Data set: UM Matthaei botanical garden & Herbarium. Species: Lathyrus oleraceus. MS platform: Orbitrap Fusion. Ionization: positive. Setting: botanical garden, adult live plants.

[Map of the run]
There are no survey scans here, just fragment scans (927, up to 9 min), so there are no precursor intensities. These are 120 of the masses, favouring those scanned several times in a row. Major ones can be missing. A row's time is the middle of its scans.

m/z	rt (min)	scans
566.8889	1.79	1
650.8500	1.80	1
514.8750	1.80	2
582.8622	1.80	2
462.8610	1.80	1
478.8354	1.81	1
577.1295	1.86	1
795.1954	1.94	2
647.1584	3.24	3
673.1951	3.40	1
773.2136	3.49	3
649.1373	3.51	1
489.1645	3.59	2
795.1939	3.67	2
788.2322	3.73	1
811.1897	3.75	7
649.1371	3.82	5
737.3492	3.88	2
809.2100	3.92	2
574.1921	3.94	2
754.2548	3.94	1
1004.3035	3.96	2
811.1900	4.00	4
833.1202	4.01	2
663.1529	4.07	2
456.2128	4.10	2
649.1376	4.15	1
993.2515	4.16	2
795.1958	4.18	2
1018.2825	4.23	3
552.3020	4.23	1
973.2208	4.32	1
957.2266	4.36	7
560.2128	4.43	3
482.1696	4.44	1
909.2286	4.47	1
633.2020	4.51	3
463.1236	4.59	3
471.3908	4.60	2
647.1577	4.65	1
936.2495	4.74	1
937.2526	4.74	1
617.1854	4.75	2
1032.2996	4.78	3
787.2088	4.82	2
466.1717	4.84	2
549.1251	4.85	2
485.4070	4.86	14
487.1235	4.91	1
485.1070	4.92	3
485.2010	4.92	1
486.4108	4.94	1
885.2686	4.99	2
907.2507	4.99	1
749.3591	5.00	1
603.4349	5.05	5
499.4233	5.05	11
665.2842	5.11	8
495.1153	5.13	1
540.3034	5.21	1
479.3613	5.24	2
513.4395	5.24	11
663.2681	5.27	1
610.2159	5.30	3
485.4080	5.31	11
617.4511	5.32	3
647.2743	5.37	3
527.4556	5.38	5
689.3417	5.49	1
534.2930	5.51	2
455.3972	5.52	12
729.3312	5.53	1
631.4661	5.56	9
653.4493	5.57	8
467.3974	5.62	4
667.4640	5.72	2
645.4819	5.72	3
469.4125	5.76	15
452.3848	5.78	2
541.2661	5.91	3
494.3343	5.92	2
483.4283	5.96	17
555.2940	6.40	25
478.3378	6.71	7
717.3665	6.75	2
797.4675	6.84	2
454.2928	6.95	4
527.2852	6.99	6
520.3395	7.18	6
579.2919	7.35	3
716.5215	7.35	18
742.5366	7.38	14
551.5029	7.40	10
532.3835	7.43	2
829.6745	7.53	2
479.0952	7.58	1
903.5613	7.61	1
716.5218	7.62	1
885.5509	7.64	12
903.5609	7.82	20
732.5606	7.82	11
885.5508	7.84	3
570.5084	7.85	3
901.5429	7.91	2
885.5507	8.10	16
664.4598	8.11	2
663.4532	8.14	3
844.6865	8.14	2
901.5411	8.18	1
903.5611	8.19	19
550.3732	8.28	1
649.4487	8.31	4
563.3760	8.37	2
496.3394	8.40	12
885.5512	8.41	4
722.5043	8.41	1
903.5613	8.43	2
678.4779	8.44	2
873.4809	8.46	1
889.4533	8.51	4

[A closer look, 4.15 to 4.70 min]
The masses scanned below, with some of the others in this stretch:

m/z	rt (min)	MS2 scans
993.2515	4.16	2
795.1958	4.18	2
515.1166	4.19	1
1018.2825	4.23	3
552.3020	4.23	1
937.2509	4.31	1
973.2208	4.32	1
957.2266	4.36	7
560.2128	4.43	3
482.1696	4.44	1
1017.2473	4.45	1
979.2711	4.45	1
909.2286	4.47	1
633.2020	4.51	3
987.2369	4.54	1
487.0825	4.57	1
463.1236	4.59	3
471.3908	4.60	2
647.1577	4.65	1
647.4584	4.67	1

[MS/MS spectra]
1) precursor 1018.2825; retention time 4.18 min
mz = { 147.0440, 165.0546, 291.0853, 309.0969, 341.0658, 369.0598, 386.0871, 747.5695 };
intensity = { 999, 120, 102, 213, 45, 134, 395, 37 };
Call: Ion formula probably C46H52NO25+. (p = 0.51).
Assigned peaks: 147.0440 C9H7O2+; 165.0546 C9H9O3+; 291.0853 C15H15O6+; 309.0969 C15H17O7+; 341.0658 C18H13O7+; 369.0598 C19H13O8+; 386.0871 C19H16NO8+

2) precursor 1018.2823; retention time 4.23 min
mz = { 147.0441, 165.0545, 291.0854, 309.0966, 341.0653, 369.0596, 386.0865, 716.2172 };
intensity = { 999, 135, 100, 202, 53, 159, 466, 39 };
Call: Ion formula probably C46H52NO25+. (p = 0.51).
Assigned peaks: 147.0441 C9H7O2+; 165.0545 C9H9O3+; 291.0854 C15H15O6+; 309.0966 C15H17O7+; 341.0653 C18H13O7+; 369.0596 C19H13O8+; 386.0865 C19H16NO8+

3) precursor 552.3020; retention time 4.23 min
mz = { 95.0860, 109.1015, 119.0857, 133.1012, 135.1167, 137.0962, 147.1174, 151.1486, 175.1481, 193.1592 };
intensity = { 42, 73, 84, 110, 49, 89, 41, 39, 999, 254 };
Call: C25H46NO12+; most likely C25H42O12 as [M+NH4]+. No structure assigned. (p = 0.98). Likely class: Prenol lipids.
Candidates for C25H42O12 [M+NH4]+, with the chance of each: CC1=C(C=CC(C)OC2OC(CO)C(O)C(O)C2O)C(C)(C)CC(OC2OC(CO)C(O)C(O)C2O)C1: 23%; 3-hydroxy-beta-ionol 3-[glucosyl-(1->6)-glucoside], CC1=C(C=CC(C)O)C(C)(C)CC(OC2OC(COC3OC(CO)C(O)C(O)C3O)C(O)C(O)C2O)C1: 6%; something else: 71%
Assigned peaks: 95.0860 C7H11+; 109.1015 C8H13+; 119.0857 C9H11+; 133.1012 C10H13+; 135.1167 C10H15+; 137.0962 C9H13O+; 147.1174 C11H15+; 175.1481 C13H19+; 193.1592 C13H21O+

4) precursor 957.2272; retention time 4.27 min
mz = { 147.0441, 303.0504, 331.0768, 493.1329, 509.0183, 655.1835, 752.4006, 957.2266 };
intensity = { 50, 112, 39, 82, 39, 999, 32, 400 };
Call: C42H46NaO24+; most likely C42H46O24 as [M+Na]+. No structure assigned. (p = 0.84).
Candidates for C42H46O24 [M+Na]+, with the chance of each: O=C(C=Cc1ccc(O)cc1)OCC1OC(OC2C(OC3C(Oc4c(-c5ccc(O)c(O)c5)oc5cc(O)cc(O)c5c4=O)OC(CO)C(O)C3O)OC(CO)C(O)C2O)C(O)C(O)C1O: 19%; something else: 81%
Assigned peaks: 147.0441 C9H7O2+; 303.0504 C15H11O7+; 957.2266 C42H46NaO24+ (precursor)

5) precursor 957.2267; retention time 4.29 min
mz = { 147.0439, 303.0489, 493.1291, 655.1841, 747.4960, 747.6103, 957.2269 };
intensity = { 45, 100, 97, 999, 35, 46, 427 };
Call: C42H46NaO24+; most likely C42H46O24 as [M+Na]+. No structure assigned. (p = 0.84).
Candidates for C42H46O24 [M+Na]+, with the chance of each: O=C(C=Cc1ccc(O)cc1)OCC1OC(OC2C(OC3C(Oc4c(-c5ccc(O)c(O)c5)oc5cc(O)cc(O)c5c4=O)OC(CO)C(O)C3O)OC(CO)C(O)C2O)C(O)C(O)C1O: 19%; something else: 81%
Assigned peaks: 147.0439 C9H7O2+; 493.1291 C30H21O7+; 957.2269 C42H46NaO24+ (precursor)

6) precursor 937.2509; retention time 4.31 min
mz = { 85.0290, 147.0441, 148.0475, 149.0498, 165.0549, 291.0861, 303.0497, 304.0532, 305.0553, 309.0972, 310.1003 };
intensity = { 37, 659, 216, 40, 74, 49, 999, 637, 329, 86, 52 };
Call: Ion formula probably C42H47O24+. What was isolated is the M+2 isotope of that ion. (p = 0.58)

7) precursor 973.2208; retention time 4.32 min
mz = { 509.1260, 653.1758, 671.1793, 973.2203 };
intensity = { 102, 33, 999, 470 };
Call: C42H46NaO25+; most likely C42H46O25 as [M+Na]+. No structure assigned. (p = 0.99). Likely class: Flavonoids.
Candidates for C42H46O25 [M+Na]+, with the chance of each: Quercetin 3-(6''''-caffeylsophorotrioside), O=C(C=Cc1ccc(O)c(O)c1)OCC1OC(OC2C(OC3C(Oc4c(-c5ccc(O)c(O)c5)oc5cc(O)cc(O)c5c4=O)OC(CO)C(O)C3O)OC(CO)C(O)C2O)C(O)C(O)C1O: 26%; O=C(C=Cc1ccc(O)c(O)c1)OCC1OC(OC2C(Oc3c(-c4ccc(O)c(O)c4)oc4cc(O)cc(O)c4c3=O)OC(COC3OC(CO)C(O)C(O)C3O)C(O)C2O)C(O)C(O)C1O (in silico): 3%; something else: 71%

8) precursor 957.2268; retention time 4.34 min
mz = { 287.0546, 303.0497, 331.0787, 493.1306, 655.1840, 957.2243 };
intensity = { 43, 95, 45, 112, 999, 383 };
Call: C42H46NaO24+; most likely C42H46O24 as [M+Na]+. No structure assigned. (p = 0.85).
Candidates for C42H46O24 [M+Na]+, with the chance of each: O=C(C=Cc1ccc(O)cc1)OCC1OC(OC2C(OC3C(Oc4c(-c5ccc(O)c(O)c5)oc5cc(O)cc(O)c5c4=O)OC(CO)C(O)C3O)OC(CO)C(O)C2O)C(O)C(O)C1O: 19%; something else: 81%
Assigned peaks: 287.0546 C15H11O6+; 303.0497 C15H11O7+; 331.0787 C15H16NaO7+; 957.2243 C42H46NaO24+ (precursor)

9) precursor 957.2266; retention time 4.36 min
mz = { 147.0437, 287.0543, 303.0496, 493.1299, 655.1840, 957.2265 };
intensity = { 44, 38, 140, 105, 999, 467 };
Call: C42H46NaO24+; most likely C42H46O24 as [M+Na]+. No structure assigned. (p = 0.85).
Candidates for C42H46O24 [M+Na]+, with the chance of each: O=C(C=Cc1ccc(O)cc1)OCC1OC(OC2C(OC3C(Oc4c(-c5ccc(O)c(O)c5)oc5cc(O)cc(O)c5c4=O)OC(CO)C(O)C3O)OC(CO)C(O)C2O)C(O)C(O)C1O: 19%; something else: 81%
Assigned peaks: 147.0437 C9H7O2+; 303.0496 C15H11O7+; 957.2265 C42H46NaO24+ (precursor)

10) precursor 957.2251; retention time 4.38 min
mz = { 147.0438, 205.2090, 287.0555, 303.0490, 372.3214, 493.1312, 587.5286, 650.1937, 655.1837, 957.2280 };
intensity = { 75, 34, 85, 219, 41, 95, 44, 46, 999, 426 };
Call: C42H46NaO24+; most likely C42H46O24 as [M+Na]+. No structure assigned. (p = 0.85).
Candidates for C42H46O24 [M+Na]+, with the chance of each: O=C(C=Cc1ccc(O)cc1)OCC1OC(OC2C(OC3C(Oc4c(-c5ccc(O)c(O)c5)oc5cc(O)cc(O)c5c4=O)OC(CO)C(O)C3O)OC(CO)C(O)C2O)C(O)C(O)C1O: 19%; something else: 81%
Assigned peaks: 147.0438 C9H7O2+; 287.0555 C15H11O6+; 957.2280 C42H46NaO24+ (precursor)

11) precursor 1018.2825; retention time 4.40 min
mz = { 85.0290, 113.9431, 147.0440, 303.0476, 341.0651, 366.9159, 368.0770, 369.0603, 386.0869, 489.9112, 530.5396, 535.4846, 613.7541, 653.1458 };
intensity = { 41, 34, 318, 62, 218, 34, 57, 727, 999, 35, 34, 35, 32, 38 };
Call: Ion formula probably C46H52NO25+. Another ion of the same compound would help confirm this. (p = 0.50).
Assigned peaks: 85.0290 C4H5O2+; 147.0440 C9H7O2+; 341.0651 C18H13O7+; 368.0770 C19H14NO7+; 369.0603 C19H13O8+; 386.0869 C19H16NO8+

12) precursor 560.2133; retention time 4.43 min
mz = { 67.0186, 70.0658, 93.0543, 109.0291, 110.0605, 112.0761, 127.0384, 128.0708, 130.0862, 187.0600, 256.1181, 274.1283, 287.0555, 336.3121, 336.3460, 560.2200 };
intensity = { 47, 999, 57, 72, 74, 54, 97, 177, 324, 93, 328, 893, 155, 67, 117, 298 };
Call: Ion formula probably C28H34NO11+. (p = 0.58).
Assigned peaks: 67.0186 C4H3O+; 70.0658 C4H8N+; 93.0543 C3H9O3+; 109.0291 C6H5O2+; 110.0605 C6H8NO+; 112.0761 C6H10NO+; 127.0384 C6H7O3+; 128.0708 C6H10NO2+; 130.0862 C6H12NO2+; 187.0600 C8H11O5+; 256.1181 C12H18NO5+; 274.1283 C12H20NO6+; 287.0555 C15H11O6+

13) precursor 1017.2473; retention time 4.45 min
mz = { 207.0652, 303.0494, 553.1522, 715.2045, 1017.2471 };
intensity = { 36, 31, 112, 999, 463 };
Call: C44H50NaO26+; most likely C44H50O26 as [M+Na]+. No structure assigned. (p = 0.80).
Candidates for C44H50O26 [M+Na]+, with the chance of each: COc1cc(C=CC(=O)OCC2OC(OC3C(OC4C(Oc5c(-c6ccc(O)c(O)c6)oc6cc(O)cc(O)c6c5=O)OC(CO)C(O)C4O)OC(CO)C(O)C3O)C(O)C(O)C2O)cc(OC)c1O: 5%; COc1cc(C=CC(=O)OCC2OC(OC3C(Oc4c(-c5ccc(O)c(O)c5)oc5cc(OC6OC(CO)C(O)C(O)C6O)cc(O)c5c4=O)OC(CO)C(O)C3O)C(O)C(O)C2O)cc(OC)c1O: 4%; COc1cc(C=CC(=O)OCC2OC(OC3C(Oc4c(-c5ccc(O)c(O)c5)oc5cc(O)cc(O)c5c4=O)OC(CO)C(O)C3OC3OC(CO)C(O)C(O)C3O)C(O)C(O)C2O)cc(OC)c1O (in silico): 3%; something else: 88%

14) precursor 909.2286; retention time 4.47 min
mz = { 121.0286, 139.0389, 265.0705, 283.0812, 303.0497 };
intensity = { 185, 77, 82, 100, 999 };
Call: Ion formula probably C40H45O24+. (p = 0.78).
Assigned peaks: 121.0286 C7H5O2+; 139.0389 C7H7O3+; 265.0705 C13H13O6+; 283.0812 C13H15O7+; 303.0497 C15H11O7+

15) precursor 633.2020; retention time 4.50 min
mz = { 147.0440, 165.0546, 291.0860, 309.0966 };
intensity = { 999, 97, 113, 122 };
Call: Ion formula probably C27H37O17+. (p = 0.89).
Assigned peaks: 147.0440 C9H7O2+; 165.0546 C9H9O3+; 291.0860 C15H15O6+; 309.0966 C15H17O7+

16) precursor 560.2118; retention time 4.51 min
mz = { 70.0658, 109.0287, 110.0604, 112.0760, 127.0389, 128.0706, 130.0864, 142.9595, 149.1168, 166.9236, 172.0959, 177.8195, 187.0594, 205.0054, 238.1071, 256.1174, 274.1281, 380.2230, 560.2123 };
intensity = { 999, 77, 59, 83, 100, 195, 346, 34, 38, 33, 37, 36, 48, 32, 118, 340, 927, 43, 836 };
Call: Ion formula probably C28H34NO11+. (p = 0.58).
Assigned peaks: 70.0658 C4H8N+; 109.0287 C6H5O2+; 110.0604 C6H8NO+; 112.0760 C6H10NO+; 127.0389 C6H7O3+; 128.0706 C6H10NO2+; 130.0864 C6H12NO2+; 187.0594 C8H11O5+; 238.1071 C12H16NO4+; 256.1174 C12H18NO5+; 274.1281 C12H20NO6+; 380.2230 C24H30NO3+ loss of C4H4O8; 560.2123 C28H34NO11+ (precursor)

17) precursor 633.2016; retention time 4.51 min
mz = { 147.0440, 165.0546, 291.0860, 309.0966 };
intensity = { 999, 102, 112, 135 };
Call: Ion formula probably C27H37O17+. (p = 0.89).
Assigned peaks: 147.0440 C9H7O2+; 165.0546 C9H9O3+; 291.0860 C15H15O6+; 309.0966 C15H17O7+

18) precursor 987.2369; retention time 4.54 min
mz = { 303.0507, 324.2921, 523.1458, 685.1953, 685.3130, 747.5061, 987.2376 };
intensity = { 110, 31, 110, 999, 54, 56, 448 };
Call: C43H48NaO25+; most likely C43H48O25 as [M+Na]+. No structure assigned. (p = 0.71).
Assigned peaks: 303.0507 C15H11O7+; 987.2376 C43H48NaO25+ (precursor)

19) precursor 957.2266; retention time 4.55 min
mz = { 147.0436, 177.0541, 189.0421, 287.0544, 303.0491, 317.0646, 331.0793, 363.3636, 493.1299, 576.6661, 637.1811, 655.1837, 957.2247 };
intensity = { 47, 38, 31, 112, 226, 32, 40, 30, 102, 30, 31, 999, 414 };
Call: C42H46NaO24+; most likely C42H46O24 as [M+Na]+. No structure assigned. (p = 0.84).
Candidates for C42H46O24 [M+Na]+, with the chance of each: O=C(C=Cc1ccc(O)cc1)OCC1OC(OC2C(OC3C(Oc4c(-c5ccc(O)c(O)c5)oc5cc(O)cc(O)c5c4=O)OC(CO)C(O)C3O)OC(CO)C(O)C2O)C(O)C(O)C1O: 19%; something else: 81%
Assigned peaks: 147.0436 C9H7O2+; 957.2247 C42H46NaO24+ (precursor)

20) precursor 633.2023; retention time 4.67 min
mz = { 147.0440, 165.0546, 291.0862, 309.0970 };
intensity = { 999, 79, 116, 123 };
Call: Ion formula probably C27H37O17+. (p = 0.89).
Assigned peaks: 147.0440 C9H7O2+; 165.0546 C9H9O3+; 291.0862 C15H15O6+; 309.0970 C15H17O7+

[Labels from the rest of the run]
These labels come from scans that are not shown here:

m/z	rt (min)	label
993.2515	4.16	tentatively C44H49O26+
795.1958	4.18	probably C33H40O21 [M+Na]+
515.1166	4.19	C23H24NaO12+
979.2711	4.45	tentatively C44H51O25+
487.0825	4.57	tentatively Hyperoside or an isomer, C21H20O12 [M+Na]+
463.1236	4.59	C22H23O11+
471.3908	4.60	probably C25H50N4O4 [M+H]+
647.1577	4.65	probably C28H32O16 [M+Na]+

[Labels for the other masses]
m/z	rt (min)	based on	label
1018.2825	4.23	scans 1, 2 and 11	tentatively C46H52NO25+
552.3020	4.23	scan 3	probably C25H42O12 [M+NH4]+
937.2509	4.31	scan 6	perhaps an isotope peak of C42H47O24+
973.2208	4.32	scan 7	probably C42H46O25 [M+Na]+
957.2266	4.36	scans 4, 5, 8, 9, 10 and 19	probably C42H46O24 [M+Na]+
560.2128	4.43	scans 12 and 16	tentatively C28H34NO11+
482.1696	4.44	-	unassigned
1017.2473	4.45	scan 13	probably C44H50O26 [M+Na]+
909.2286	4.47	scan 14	tentatively C40H45O24+
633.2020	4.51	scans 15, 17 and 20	tentatively C27H37O17+
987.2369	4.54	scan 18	probably C43H48O25 [M+Na]+
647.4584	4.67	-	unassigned